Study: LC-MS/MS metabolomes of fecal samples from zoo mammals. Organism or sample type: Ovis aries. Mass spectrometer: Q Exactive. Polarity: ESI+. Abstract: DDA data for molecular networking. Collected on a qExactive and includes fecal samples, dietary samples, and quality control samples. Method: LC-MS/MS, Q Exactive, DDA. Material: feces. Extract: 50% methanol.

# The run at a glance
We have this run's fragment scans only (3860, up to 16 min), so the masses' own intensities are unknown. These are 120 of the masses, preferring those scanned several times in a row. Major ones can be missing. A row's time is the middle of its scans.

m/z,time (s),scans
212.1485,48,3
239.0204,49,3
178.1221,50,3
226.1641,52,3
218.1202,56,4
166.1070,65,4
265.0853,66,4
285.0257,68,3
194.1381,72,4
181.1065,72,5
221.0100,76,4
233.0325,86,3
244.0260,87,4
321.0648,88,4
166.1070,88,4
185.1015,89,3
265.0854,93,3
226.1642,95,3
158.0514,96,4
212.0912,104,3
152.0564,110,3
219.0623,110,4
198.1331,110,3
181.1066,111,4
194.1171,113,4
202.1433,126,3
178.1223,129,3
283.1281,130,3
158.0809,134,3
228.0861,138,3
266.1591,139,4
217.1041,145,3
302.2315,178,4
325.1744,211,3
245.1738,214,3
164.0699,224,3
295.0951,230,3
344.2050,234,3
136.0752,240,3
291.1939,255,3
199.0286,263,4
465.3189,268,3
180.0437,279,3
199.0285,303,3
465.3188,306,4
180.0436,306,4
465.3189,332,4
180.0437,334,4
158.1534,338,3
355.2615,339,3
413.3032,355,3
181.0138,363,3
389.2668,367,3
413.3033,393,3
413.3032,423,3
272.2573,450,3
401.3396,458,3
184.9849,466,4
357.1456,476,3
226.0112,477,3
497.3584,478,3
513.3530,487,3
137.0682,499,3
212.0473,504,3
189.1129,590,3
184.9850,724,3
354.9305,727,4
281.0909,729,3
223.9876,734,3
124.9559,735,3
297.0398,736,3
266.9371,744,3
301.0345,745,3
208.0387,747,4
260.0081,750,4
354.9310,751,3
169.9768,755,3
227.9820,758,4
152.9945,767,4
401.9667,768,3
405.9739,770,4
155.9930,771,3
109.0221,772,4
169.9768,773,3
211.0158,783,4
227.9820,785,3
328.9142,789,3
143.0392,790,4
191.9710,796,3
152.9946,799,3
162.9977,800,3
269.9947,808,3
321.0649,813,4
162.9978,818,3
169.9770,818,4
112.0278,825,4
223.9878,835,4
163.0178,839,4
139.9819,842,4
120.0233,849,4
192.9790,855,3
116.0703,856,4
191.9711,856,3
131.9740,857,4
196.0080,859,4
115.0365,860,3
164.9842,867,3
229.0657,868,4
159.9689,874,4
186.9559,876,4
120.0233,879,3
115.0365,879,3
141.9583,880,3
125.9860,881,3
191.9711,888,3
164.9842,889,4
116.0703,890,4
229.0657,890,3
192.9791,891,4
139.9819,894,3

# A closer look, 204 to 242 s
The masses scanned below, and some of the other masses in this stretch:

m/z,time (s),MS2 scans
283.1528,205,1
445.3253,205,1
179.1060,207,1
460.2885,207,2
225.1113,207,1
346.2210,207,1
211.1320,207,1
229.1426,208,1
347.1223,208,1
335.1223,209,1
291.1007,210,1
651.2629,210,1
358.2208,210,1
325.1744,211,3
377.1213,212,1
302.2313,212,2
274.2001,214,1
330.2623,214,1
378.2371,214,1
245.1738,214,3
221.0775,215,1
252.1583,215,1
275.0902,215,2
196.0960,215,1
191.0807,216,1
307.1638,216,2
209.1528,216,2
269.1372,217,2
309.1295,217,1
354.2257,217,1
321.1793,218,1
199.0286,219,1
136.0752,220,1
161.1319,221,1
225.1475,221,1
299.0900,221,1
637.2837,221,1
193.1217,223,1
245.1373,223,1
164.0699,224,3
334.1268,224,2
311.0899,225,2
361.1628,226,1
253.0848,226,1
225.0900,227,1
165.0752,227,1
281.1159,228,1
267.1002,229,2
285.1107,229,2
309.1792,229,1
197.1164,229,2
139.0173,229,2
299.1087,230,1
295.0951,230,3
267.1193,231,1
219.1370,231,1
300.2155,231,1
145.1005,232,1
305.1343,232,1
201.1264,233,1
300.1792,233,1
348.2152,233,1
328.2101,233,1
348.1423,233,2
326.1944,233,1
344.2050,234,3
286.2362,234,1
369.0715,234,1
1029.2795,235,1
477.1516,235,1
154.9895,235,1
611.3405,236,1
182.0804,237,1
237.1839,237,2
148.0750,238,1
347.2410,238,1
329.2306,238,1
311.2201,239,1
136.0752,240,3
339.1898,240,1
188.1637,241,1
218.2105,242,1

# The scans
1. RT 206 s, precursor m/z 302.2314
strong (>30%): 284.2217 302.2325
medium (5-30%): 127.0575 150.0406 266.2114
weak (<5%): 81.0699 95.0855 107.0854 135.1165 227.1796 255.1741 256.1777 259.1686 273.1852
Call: Likely formula C16H31NO4 ([M+H]+, ion C16H32NO4+). Estimated probability 0.80.
Peak formulas, by exact mass: 81.0699: C6H9+; 95.0855: C7H11+; 107.0854: C8H11+; 135.1165: C10H15+; 266.2114: C16H28NO2+ (2 H2O lost); 284.2217: C16H30NO3+ (H2O lost); 302.2325: C16H32NO4+ precursor

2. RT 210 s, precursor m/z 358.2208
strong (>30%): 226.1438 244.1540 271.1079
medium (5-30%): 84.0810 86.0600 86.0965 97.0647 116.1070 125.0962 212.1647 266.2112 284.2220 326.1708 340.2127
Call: Tentative composition C18H32NO6+. Estimated probability 0.81.
Peak formulas, by exact mass: 84.0810: C5H10N+; 86.0600: C4H8NO+; 86.0965: C5H12N+; 97.0647: C6H9O+; 116.1070: C6H14NO+; 125.0962: C8H13O+; 212.1647: C12H22NO2+ (C6H10O4 lost); 226.1438: C12H20NO3+ (C6H12O3 lost); 244.1540: C12H22NO4+ (C6H10O2 lost); 266.2112: C16H28NO2+ (C2H4O4 lost); 284.2220: C16H30NO3+ (C2H2O3 lost); 340.2127: C18H30NO5+ (H2O lost)

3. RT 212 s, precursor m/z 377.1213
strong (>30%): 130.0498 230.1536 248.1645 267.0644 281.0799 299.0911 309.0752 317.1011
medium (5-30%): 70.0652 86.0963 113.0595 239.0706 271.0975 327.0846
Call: Precursor loses C2H4O2 to 317.1011. Small ions: 130.0498 C5H8NO3+, 113.0595 C6H9O2+, 86.0963 C5H12N+, 70.0652 C4H8N+. Commonly read as 86.0963 (leucine or isoleucine immonium), 70.0652 (proline immonium), though other structures fit. No formula scored well. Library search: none.

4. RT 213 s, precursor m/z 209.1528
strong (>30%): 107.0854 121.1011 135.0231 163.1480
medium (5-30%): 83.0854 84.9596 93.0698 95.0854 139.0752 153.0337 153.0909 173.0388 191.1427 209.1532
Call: Composition C13H21O2+; not identified further. Estimated probability 1.00.
Peak formulas, by exact mass: 83.0854: C6H11+ (C7H10O2 lost); 93.0698: C7H9+ (C6H12O2 lost); 95.0854: C7H11+ (C6H10O2 lost); 107.0854: C8H11+ (C5H10O2 lost); 121.1011: C9H13+ (C4H8O2 lost); 139.0752: C8H11O2+ (C5H10 lost); 153.0909: C9H13O2+ (C4H8 lost); 163.1480: C12H19+ (CH2O2 lost); 191.1427: C13H19O+ (H2O lost); 209.1532: C13H21O2+ precursor

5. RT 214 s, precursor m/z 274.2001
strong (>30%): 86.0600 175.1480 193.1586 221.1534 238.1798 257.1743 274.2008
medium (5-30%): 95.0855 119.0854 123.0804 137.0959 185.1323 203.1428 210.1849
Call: Composition C14H28NO4+; not identified further. Estimated probability 1.00. Class: Fatty Acyls.
Peak formulas, by exact mass: 95.0855: C7H11+ (C7H17NO4 lost); 119.0854: C9H11+; 123.0804: C8H11O+; 137.0959: C9H13O+; 175.1480: C13H19+; 185.1323: C14H17+; 193.1586: C13H21O+; 203.1428: C14H19O+; 210.1849: C13H24NO+ (CH2O2 + H2O lost); 221.1534: C14H21O2+ (2 H2O + NH3 lost); 238.1798: C14H24NO2+ (2 H2O lost); 257.1743: C14H25O4+ (NH3 lost); 274.2008: C14H28NO4+ precursor

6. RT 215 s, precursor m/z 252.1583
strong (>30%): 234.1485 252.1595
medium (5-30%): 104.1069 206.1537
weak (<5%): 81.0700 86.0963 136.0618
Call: Likely formula C14H21NO3 ([M+H]+, ion C14H22NO3+). Estimated probability 0.92.
Peak formulas, by exact mass: 104.1069: C5H14NO+ (C9H8O2 lost); 206.1537: C13H20NO+ (CH2O2 lost); 234.1485: C14H20NO2+ (H2O lost); 252.1595: C14H22NO3+ precursor
Ranked candidates for C14H21NO3 [M+H]+: CC(C)CC(NCCc1ccc(O)cc1)C(=O)O 0.10; 8-(5-hydroxy-6-methyl-2-pyridinyl)octanoic acid, Cc1nc(CCCCCCCC(=O)O)ccc1O 0.06; 2-[(2-hydroxy-2-phenylethyl)amino]-4-methylpentanoic acid, CC(C)CC(NCC(O)c1ccccc1)C(=O)O 0.05; not listed 0.79

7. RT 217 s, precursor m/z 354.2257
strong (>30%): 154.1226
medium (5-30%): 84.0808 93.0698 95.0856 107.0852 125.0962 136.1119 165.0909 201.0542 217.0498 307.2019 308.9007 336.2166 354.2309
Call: Tentative composition C19H32NO5+. Estimated probability 0.88.
Peak formulas, by exact mass: 84.0808: C5H10N+; 93.0698: C7H9+; 95.0856: C7H11+; 107.0852: C8H11+; 125.0962: C8H13O+; 136.1119: C9H14N+; 154.1226: C9H16NO+; 165.0909: C10H13O2+ (C9H19NO3 lost); 336.2166: C19H30NO4+ (H2O lost); 354.2309: C19H32NO5+ precursor

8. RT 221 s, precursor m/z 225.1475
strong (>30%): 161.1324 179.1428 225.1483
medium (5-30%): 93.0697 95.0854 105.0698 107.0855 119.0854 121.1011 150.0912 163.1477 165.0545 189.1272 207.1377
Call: Likely formula C13H20O3 ([M+H]+, ion C13H21O3+). Estimated probability 0.91.
Peak formulas, by exact mass: 93.0697: C7H9+ (C6H12O3 lost); 95.0854: C7H11+ (C6H10O3 lost); 105.0698: C8H9+ (C5H12O3 lost); 107.0855: C8H11+ (C5H10O3 lost); 119.0854: C9H11+ (C4H10O3 lost); 121.1011: C9H13+ (C4H8O3 lost); 161.1324: C12H17+ (CH2O2 + H2O lost); 163.1477: C12H19+ (CH2O3 lost); 179.1428: C12H19O+ (CH2O2 lost); 189.1272: C13H17O+ (2 H2O lost); 207.1377: C13H19O2+ (H2O lost); 225.1483: C13H21O3+ precursor

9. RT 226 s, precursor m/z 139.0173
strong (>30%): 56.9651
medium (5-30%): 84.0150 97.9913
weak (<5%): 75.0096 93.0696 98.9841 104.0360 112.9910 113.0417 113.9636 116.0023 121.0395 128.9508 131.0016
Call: Likely calcium adduct ion: CaC4H7N2O+. Estimated probability 0.92.

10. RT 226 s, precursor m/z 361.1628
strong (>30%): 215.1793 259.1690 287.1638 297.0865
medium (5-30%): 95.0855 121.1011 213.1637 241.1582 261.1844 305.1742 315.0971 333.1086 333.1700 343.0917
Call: Composition C20H25O6+; not identified further. Estimated probability 0.98.
Peak formulas, by exact mass: 95.0855: C7H11+; 121.1011: C9H13+; 213.1637: C16H21+ (C4H4O6 lost); 215.1793: C16H23+ (C4H2O6 lost); 241.1582: C17H21O+ (C3H4O5 lost); 259.1690: C17H23O2+ (C3H2O4 lost); 261.1844: C17H25O2+ (C3O4 lost); 287.1638: C18H23O3+ (C2H2O3 lost); 305.1742: C18H25O4+ (C2O2 lost); 333.1700: C19H25O5+ (CO lost)

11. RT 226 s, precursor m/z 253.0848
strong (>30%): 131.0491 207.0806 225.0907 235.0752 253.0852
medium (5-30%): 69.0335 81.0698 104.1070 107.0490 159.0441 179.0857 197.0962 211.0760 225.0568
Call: Composition C16H13O3+; not identified further. Estimated probability 1.00.
Peak formulas, by exact mass: 69.0335: C4H5O+ (C12H8O2 lost); 107.0490: C7H7O+ (C9H6O2 lost); 131.0491: C9H7O+ (C7H6O2 lost); 159.0441: C10H7O2+ (C6H6O lost); 179.0857: C14H11+ (C2H2O3 lost); 197.0962: C14H13O+ (C2O2 lost); 207.0806: C15H11O+ (CH2O2 lost); 211.0760: C14H11O2+ (C2H2O lost); 225.0907: C15H13O2+ (CO lost); 235.0752: C16H11O2+ (H2O lost); 253.0852: C16H13O3+ precursor

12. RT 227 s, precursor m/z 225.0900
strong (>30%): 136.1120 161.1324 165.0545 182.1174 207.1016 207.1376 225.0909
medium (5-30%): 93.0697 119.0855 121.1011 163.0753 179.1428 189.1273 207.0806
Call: Tentative composition C15H13O2+. Some main peaks are unassigned, so the spectrum may be mixed.

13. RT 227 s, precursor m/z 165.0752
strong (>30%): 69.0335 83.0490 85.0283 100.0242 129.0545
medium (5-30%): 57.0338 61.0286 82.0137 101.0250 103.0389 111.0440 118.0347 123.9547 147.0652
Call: Likely formula C6H12O5 ([M+H]+, ion C6H13O5+). Estimated probability 0.84.
Peak formulas, by exact mass: 57.0338: C3H5O+ (C3H8O4 lost); 61.0286: C2H5O2+ (C4H8O3 lost); 69.0335: C4H5O+; 83.0490: C5H7O+; 85.0283: C4H5O2+; 103.0389: C4H7O3+ (C2H6O2 lost); 111.0440: C6H7O2+ (3 H2O lost); 129.0545: C6H9O3+ (2 H2O lost); 147.0652: C6H11O4+ (H2O lost)
Ranked candidates for C6H12O5 [M+H]+: 2-deoxyglucose, O=CCC(O)C(O)C(O)CO 0.18; 2-[(1R)-1,2-dihydroxyethyl]oxolane-3,4-diol, OCC(O)C1OCC(O)C1O 0.10; Arabino-2-deoxyhexose, OCC1OC(O)CC(O)C1O 0.05; not listed 0.67

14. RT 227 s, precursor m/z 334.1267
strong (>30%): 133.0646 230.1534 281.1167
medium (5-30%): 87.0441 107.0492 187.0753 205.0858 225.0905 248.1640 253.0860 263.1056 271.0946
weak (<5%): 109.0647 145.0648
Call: Tentative composition C17H20NO6+. Estimated probability 0.51.
Peak formulas, by exact mass: 87.0441: C4H7O2+; 107.0492: C7H7O+; 109.0647: C7H9O+; 133.0646: C9H9O+; 145.0648: C10H9O+ (C7H11NO5 lost); 187.0753: C12H11O2+ (C5H9NO4 lost); 205.0858: C12H13O3+ (C5H7NO3 lost); 225.0905: C15H13O2+ (C2H7NO4 lost); 253.0860: C16H13O3+

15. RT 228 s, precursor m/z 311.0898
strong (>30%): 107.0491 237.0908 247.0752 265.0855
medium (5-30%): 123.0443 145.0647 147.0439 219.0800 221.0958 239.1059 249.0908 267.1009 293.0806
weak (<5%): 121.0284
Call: Likely formula C18H14O5 ([M+H]+, ion C18H15O5+). Estimated probability 0.88.
Peak formulas, by exact mass: 107.0491: C7H7O+; 121.0284: C7H5O2+ (C11H10O3 lost); 123.0443: C7H7O2+ (C11H8O3 lost); 145.0647: C10H9O+ (C8H6O4 lost); 147.0439: C9H7O2+ (C9H8O3 lost); 219.0800: C16H11O+ (C2H4O4 lost); 221.0958: C16H13O+ (C2H2O4 lost); 237.0908: C16H13O2+ (C2H2O3 lost); 239.1059: C16H15O2+ (C2O3 lost); 247.0752: C17H11O2+ (CH2O2 + H2O lost); 249.0908: C17H13O2+ (CH2O3 lost); 265.0855: C17H13O3+ (CH2O2 lost); 267.1009: C17H15O3+ (CO2 lost); 293.0806: C18H13O4+ (H2O lost)

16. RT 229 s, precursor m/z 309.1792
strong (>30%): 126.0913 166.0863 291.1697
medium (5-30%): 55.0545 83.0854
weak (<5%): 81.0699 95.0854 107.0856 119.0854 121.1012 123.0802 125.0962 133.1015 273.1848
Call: Tentative composition C16H25N2O4+. This spectrum alone may not be enough to confirm it. Estimated probability 0.58.
Peak formulas, by exact mass: 55.0545: C4H7+; 83.0854: C6H11+; 95.0854: C7H11+; 125.0962: C8H13O+ (C8H12N2O3 lost); 126.0913: C7H12NO+ (C9H13NO3 lost); 166.0863: C9H12NO2+ (C7H13NO2 lost); 291.1697: C16H23N2O3+ (H2O lost)

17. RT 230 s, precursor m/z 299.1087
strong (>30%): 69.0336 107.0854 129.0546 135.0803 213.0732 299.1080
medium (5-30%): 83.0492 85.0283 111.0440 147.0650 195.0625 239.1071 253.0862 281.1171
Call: Likely formula C12H20O7 ([M+Na]+, ion C12H20NaO7+). Estimated probability 0.79.
Peak formulas, by exact mass: 69.0336: C4H5O+; 83.0492: C5H7O+; 85.0283: C4H5O2+; 107.0854: C8H11+ (C4H9NaO7 lost); 111.0440: C6H7O2+ (C6H13NaO5 lost); 129.0546: C6H9O3+ (C6H11NaO4 lost); 135.0803: C9H11O+; 147.0650: C6H11O4+ (C6H9NaO3 lost); 195.0625: C8H12NaO4+ (C4H8O3 lost); 213.0732: C8H14NaO5+ (C4H6O2 lost); 299.1080: C12H20NaO7+ precursor
Ranked candidates for C12H20O7 [M+Na]+: 3R-[3R-(3R-Hydroxybutyryloxy)-butyryloxy)buteric acid, CC(O)CC(=O)OC(C)CC(=O)OC(C)CC(=O)O 0.49; not listed 0.51

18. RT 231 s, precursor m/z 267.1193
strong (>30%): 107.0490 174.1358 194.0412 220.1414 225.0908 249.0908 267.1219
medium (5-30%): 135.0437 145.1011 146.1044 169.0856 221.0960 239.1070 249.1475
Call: Tentative composition C12H20NaO5+. This spectrum alone may not be enough to confirm it. Some main peaks are unassigned, so the spectrum may be mixed.

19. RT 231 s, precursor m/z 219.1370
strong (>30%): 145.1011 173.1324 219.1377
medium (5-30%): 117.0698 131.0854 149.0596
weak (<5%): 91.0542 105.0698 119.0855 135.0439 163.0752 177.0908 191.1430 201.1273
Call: Composition C14H19O2+; not identified further. Estimated probability 1.00.
Peak formulas, by exact mass: 117.0698: C9H9+ (C5H10O2 lost); 131.0854: C10H11+ (C4H8O2 lost); 145.1011: C11H13+ (C3H6O2 lost); 149.0596: C9H9O2+ (C5H10 lost); 173.1324: C13H17+ (CH2O2 lost); 219.1377: C14H19O2+ precursor

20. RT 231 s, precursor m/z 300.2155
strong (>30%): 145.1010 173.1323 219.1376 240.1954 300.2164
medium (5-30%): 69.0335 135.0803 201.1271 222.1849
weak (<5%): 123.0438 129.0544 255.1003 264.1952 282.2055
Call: Likely formula C16H29NO4 ([M+H]+, ion C16H30NO4+). Estimated probability 0.80.
Peak formulas, by exact mass: 69.0335: C4H5O+; 135.0803: C9H11O+; 145.1010: C11H13+; 173.1323: C13H17+; 201.1271: C14H17O+; 219.1376: C14H19O2+; 222.1849: C14H24NO+ (C2H6O3 lost); 240.1954: C14H26NO2+ (C2H4O2 lost); 300.2164: C16H30NO4+ precursor

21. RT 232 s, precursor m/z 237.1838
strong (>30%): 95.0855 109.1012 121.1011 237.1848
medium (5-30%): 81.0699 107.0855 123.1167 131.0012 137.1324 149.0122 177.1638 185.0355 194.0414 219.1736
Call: Likely formula C15H24O2 ([M+H]+, ion C15H25O2+). Estimated probability 0.83.
Peak formulas, by exact mass: 81.0699: C6H9+ (C9H16O2 lost); 95.0855: C7H11+ (C8H14O2 lost); 107.0855: C8H11+ (C7H14O2 lost); 109.1012: C8H13+ (C7H12O2 lost); 121.1011: C9H13+ (C6H12O2 lost); 123.1167: C9H15+ (C6H10O2 lost); 137.1324: C10H17+ (C5H8O2 lost); 177.1638: C13H21+ (C2H4O2 lost); 219.1736: C15H23O+ (H2O lost); 237.1848: C15H25O2+ precursor

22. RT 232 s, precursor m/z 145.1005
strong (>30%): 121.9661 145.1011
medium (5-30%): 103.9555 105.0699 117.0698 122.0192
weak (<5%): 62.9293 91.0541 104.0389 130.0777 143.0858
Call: Composition C11H13+; not identified further. May be an in-source fragment.

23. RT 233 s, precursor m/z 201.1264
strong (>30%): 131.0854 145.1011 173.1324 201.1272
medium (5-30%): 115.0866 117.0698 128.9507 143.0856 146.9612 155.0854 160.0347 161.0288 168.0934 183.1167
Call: Composition C14H17O+; not identified further. Estimated probability 1.00.
Peak formulas, by exact mass: 117.0698: C9H9+ (C5H8O lost); 131.0854: C10H11+ (C4H6O lost); 143.0856: C11H11+ (C3H6O lost); 145.1011: C11H13+ (C3H4O lost); 155.0854: C12H11+ (C2H6O lost); 168.0934: C13H12+•; 173.1324: C13H17+ (CO lost); 183.1167: C14H15+ (H2O lost); 201.1272: C14H17O+ precursor

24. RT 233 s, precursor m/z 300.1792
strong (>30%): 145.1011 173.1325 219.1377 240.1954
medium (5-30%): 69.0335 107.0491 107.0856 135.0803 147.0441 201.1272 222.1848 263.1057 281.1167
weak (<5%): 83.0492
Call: Composition C15H26NO5+; not identified further. Estimated probability 0.99.
Peak formulas, by exact mass: 69.0335: C4H5O+; 83.0492: C5H7O+; 107.0491: C7H7O+ (C8H19NO4 lost); 107.0856: C8H11+ (C7H15NO5 lost); 135.0803: C9H11O+ (C6H15NO4 lost); 145.1011: C11H13+; 147.0441: C9H7O2+; 173.1325: C13H17+; 201.1272: C14H17O+; 219.1377: C14H19O2+; 222.1848: C14H24NO+ (CH2O4 lost)

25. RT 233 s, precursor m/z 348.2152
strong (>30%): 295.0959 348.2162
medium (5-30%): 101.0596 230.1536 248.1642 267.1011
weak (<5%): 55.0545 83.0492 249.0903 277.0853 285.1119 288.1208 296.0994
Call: Tentative composition C20H30NO4+. A better scan would help confirm this.

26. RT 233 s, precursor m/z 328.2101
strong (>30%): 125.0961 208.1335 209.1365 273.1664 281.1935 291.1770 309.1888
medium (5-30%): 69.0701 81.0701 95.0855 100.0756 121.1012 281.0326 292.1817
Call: Tentative composition C17H30NO5+. This spectrum alone may not be enough to confirm it.

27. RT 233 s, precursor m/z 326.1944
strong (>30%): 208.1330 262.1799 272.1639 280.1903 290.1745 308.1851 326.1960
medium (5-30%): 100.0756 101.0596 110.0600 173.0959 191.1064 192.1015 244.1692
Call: Composition C17H28NO5+; not identified further. Estimated probability 0.99.
Peak formulas, by exact mass: 100.0756: C5H10NO+; 101.0596: C5H9O2+; 110.0600: C6H8NO+; 173.0959: C12H13O+; 191.1064: C12H15O2+ (C5H13NO3 lost); 192.1015: C11H14NO2+ (C6H14O3 lost); 208.1330: C12H18NO2+ (C5H10O3 lost); 244.1692: C16H22NO+; 262.1799: C16H24NO2+ (CH2O2 + H2O lost); 272.1639: C17H22NO2+ (3 H2O lost); 280.1903: C16H26NO3+ (CH2O2 lost); 290.1745: C17H24NO3+ (2 H2O lost); 308.1851: C17H26NO4+ (H2O lost); 326.1960: C17H28NO5+ precursor

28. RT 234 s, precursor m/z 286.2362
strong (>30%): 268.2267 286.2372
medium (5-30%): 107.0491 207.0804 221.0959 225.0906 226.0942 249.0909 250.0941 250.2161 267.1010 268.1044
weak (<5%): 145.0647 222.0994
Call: Likely formula C16H31NO3 ([M+H]+, ion C16H32NO3+).

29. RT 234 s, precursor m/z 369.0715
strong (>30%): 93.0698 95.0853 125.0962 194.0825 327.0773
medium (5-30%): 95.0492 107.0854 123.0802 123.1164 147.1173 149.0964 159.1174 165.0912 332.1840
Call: Small ions: 165.0912 C10H13O2+, 159.1174 C12H15+, 149.0964 C10H13O+, 147.1173 C11H15+, 125.0962 C8H13O+, 123.1164 C9H15+, 123.0802 C8H11O+, 107.0854 C8H11+, 95.0853 C7H11+, 95.0492 C6H7O+, 93.0698 C7H9+. No formula scored well. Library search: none.

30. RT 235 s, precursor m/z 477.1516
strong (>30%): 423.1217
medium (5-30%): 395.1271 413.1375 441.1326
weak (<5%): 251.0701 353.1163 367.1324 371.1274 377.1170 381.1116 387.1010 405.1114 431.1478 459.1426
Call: Likely formula C27H24O8 ([M+H]+, ion C27H25O8+). Estimated probability 0.90.
Peak formulas, by exact mass: 395.1271: C26H19O4+; 413.1375: C26H21O5+ (CH2O2 + H2O lost); 423.1217: C27H19O5+ (3 H2O lost); 441.1326: C27H21O6+ (2 H2O lost)

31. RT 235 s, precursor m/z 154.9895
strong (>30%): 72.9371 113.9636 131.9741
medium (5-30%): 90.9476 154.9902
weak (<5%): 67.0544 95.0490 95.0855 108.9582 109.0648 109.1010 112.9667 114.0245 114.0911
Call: Likely inorganic or metal-containing ion. Estimated probability 0.80.

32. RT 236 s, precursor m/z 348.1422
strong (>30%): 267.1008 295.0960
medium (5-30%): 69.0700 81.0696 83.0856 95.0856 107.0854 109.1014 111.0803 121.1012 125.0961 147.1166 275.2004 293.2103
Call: Likely formula C18H18O6 ([M+NH4]+, ion C18H22NO6+). Estimated probability 0.87.
Peak formulas, by exact mass: 69.0700: C5H9+; 81.0696: C6H9+; 83.0856: C6H11+; 95.0856: C7H11+; 107.0854: C8H11+; 109.1014: C8H13+; 111.0803: C7H11O+; 121.1012: C9H13+; 125.0961: C8H13O+; 147.1166: C11H15+; 267.1008: C17H15O3+; 295.0960: C18H15O4+ (2 H2O + NH3 lost)

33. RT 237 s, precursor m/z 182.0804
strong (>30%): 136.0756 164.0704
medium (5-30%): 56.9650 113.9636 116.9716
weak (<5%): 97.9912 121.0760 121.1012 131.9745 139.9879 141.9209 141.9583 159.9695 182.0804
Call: Likely formula C9H11NO3 ([M+H]+, ion C9H12NO3+). Estimated probability 0.85.
Peak formulas, by exact mass: 136.0756: C8H10NO+ (CH2O2 lost); 164.0704: C9H10NO2+ (H2O lost); 182.0804: C9H12NO3+ precursor
Ranked candidates for C9H11NO3 [M+H]+: Tyrosine, NC(Cc1ccc(O)cc1)C(=O)O 0.13; not listed 0.87

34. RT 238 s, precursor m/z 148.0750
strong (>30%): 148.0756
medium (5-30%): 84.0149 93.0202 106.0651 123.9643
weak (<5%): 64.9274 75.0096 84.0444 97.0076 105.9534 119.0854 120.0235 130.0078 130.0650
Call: Likely formula C9H9NO ([M+H]+, ion C9H10NO+).

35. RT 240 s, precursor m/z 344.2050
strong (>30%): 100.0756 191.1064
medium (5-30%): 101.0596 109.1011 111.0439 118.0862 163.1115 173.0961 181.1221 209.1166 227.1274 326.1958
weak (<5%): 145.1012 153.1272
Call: Likely formula C17H29NO6 ([M+H]+, ion C17H30NO6+). Estimated probability 0.71.
Peak formulas, by exact mass: 100.0756: C5H10NO+; 101.0596: C5H9O2+; 109.1011: C8H13+; 111.0439: C6H7O2+; 118.0862: C5H12NO2+; 153.1272: C10H17O+ (C7H13NO5 lost); 163.1115: C11H15O+ (C6H15NO5 lost); 173.0961: C12H13O+; 181.1221: C11H17O2+ (C6H13NO4 lost); 209.1166: C12H17O3+ (C5H13NO3 lost); 227.1274: C12H19O4+ (C5H11NO2 lost); 326.1958: C17H28NO5+ (H2O lost)

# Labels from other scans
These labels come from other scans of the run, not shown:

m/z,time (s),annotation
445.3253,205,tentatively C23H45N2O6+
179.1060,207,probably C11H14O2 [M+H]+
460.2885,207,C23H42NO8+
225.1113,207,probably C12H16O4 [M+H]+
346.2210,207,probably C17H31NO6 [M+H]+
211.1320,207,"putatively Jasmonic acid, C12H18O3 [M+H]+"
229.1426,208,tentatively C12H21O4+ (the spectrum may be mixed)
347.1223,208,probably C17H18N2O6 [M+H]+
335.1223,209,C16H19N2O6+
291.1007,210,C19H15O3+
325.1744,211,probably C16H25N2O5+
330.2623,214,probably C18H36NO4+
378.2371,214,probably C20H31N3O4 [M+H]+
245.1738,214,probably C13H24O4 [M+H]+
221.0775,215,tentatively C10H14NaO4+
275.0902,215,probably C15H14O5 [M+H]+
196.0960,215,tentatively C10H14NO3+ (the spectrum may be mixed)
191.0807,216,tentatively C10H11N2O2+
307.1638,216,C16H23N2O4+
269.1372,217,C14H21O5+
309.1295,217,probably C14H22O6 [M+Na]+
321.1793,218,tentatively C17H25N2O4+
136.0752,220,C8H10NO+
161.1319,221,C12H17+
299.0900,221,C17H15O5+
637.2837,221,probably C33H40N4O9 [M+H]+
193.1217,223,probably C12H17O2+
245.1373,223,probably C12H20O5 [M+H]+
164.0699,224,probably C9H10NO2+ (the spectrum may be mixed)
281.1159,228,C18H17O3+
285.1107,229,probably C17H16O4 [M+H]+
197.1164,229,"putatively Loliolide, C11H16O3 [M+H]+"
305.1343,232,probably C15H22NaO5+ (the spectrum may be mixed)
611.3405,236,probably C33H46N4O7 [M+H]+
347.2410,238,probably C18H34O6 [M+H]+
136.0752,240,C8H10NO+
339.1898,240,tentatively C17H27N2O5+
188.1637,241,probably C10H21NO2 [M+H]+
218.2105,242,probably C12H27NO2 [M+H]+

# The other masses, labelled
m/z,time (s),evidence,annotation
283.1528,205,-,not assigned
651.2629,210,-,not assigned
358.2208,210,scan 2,tentatively C18H32NO6+
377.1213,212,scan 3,not assigned
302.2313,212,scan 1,probably C16H31NO4 [M+H]+
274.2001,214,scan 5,C14H28NO4+
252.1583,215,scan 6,probably C14H21NO3 [M+H]+
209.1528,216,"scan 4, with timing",probably [M+H-2H2O]+ of the molecule that gives 245.1738 (C13H24O4)
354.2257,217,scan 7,tentatively C19H32NO5+
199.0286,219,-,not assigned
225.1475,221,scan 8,probably C13H20O3 [M+H]+
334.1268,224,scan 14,tentatively C17H20NO6+
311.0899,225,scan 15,probably C18H14O5 [M+H]+
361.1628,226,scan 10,C20H25O6+
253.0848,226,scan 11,C16H13O3+
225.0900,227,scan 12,tentatively C15H13O2+ (the spectrum may be mixed)
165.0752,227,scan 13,probably C6H12O5 [M+H]+
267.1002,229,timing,probably [M+H-H2O]+ of the molecule that gives 285.1107 (C17H16O4)
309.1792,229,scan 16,tentatively C16H25N2O4+
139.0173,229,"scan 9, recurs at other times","probably a calcium adduct ion (perhaps background, or a peak's tail)"
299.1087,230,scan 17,probably C12H20O7 [M+Na]+
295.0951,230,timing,probably [M+H-2H2O]+ of the molecule that gives 348.1423 (C18H18O6)
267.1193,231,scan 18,tentatively C12H20NaO5+ (the spectrum may be mixed)
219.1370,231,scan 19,C14H19O2+
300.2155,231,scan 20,probably C16H29NO4 [M+H]+
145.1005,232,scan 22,probably C11H13+
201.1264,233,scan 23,C14H17O+
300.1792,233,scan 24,C15H26NO5+
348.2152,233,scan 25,tentatively C20H30NO4+
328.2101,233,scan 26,tentatively C17H30NO5+
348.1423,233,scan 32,probably C18H18O6 [M+NH4]+
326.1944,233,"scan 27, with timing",probably [M+H-H2O]+ of the molecule that gives 344.2050 (C17H29NO6)
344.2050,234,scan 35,probably C17H29NO6 [M+H]+
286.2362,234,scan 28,probably C16H31NO3 [M+H]+
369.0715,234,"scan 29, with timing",probably [M+K]+ of the molecule that gives 348.1423 (C18H18O6)
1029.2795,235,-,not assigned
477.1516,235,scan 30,probably C27H24O8 [M+H]+
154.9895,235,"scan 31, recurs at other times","probably an inorganic or metal-containing ion (perhaps background, or a peak's tail)"
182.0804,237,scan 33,probably C9H11NO3 [M+H]+
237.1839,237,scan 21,probably C15H24O2 [M+H]+
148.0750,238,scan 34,probably C9H9NO [M+H]+
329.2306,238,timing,probably [M+H-H2O]+ of the molecule that gives 347.2410 (C18H34O6)
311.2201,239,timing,probably [M+H-2H2O]+ of the molecule that gives 347.2410 (C18H34O6)

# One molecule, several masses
- At 214 s, 2 masses probably come from one molecule, C13H24O4: 245.1738 [M+H]+ and 209.1528 [M+H-2H2O]+.
- At 229 s, 2 masses probably come from one molecule, C17H16O4: 285.1107 [M+H]+ and 267.1002 [M+H-H2O]+.
- At 233 s, 3 masses probably come from one molecule, C18H18O6: 348.1423 [M+NH4]+, 369.0715 [M+K]+ and 295.0951 [M+H-2H2O]+.
- At 234 s, 2 masses probably come from one molecule, C17H29NO6: 344.2050 [M+H]+ and 326.1944 [M+H-H2O]+.
- At 238 s, 3 masses probably come from one molecule, C18H34O6: 347.2410 [M+H]+, 329.2306 [M+H-H2O]+ and 311.2201 [M+H-2H2O]+.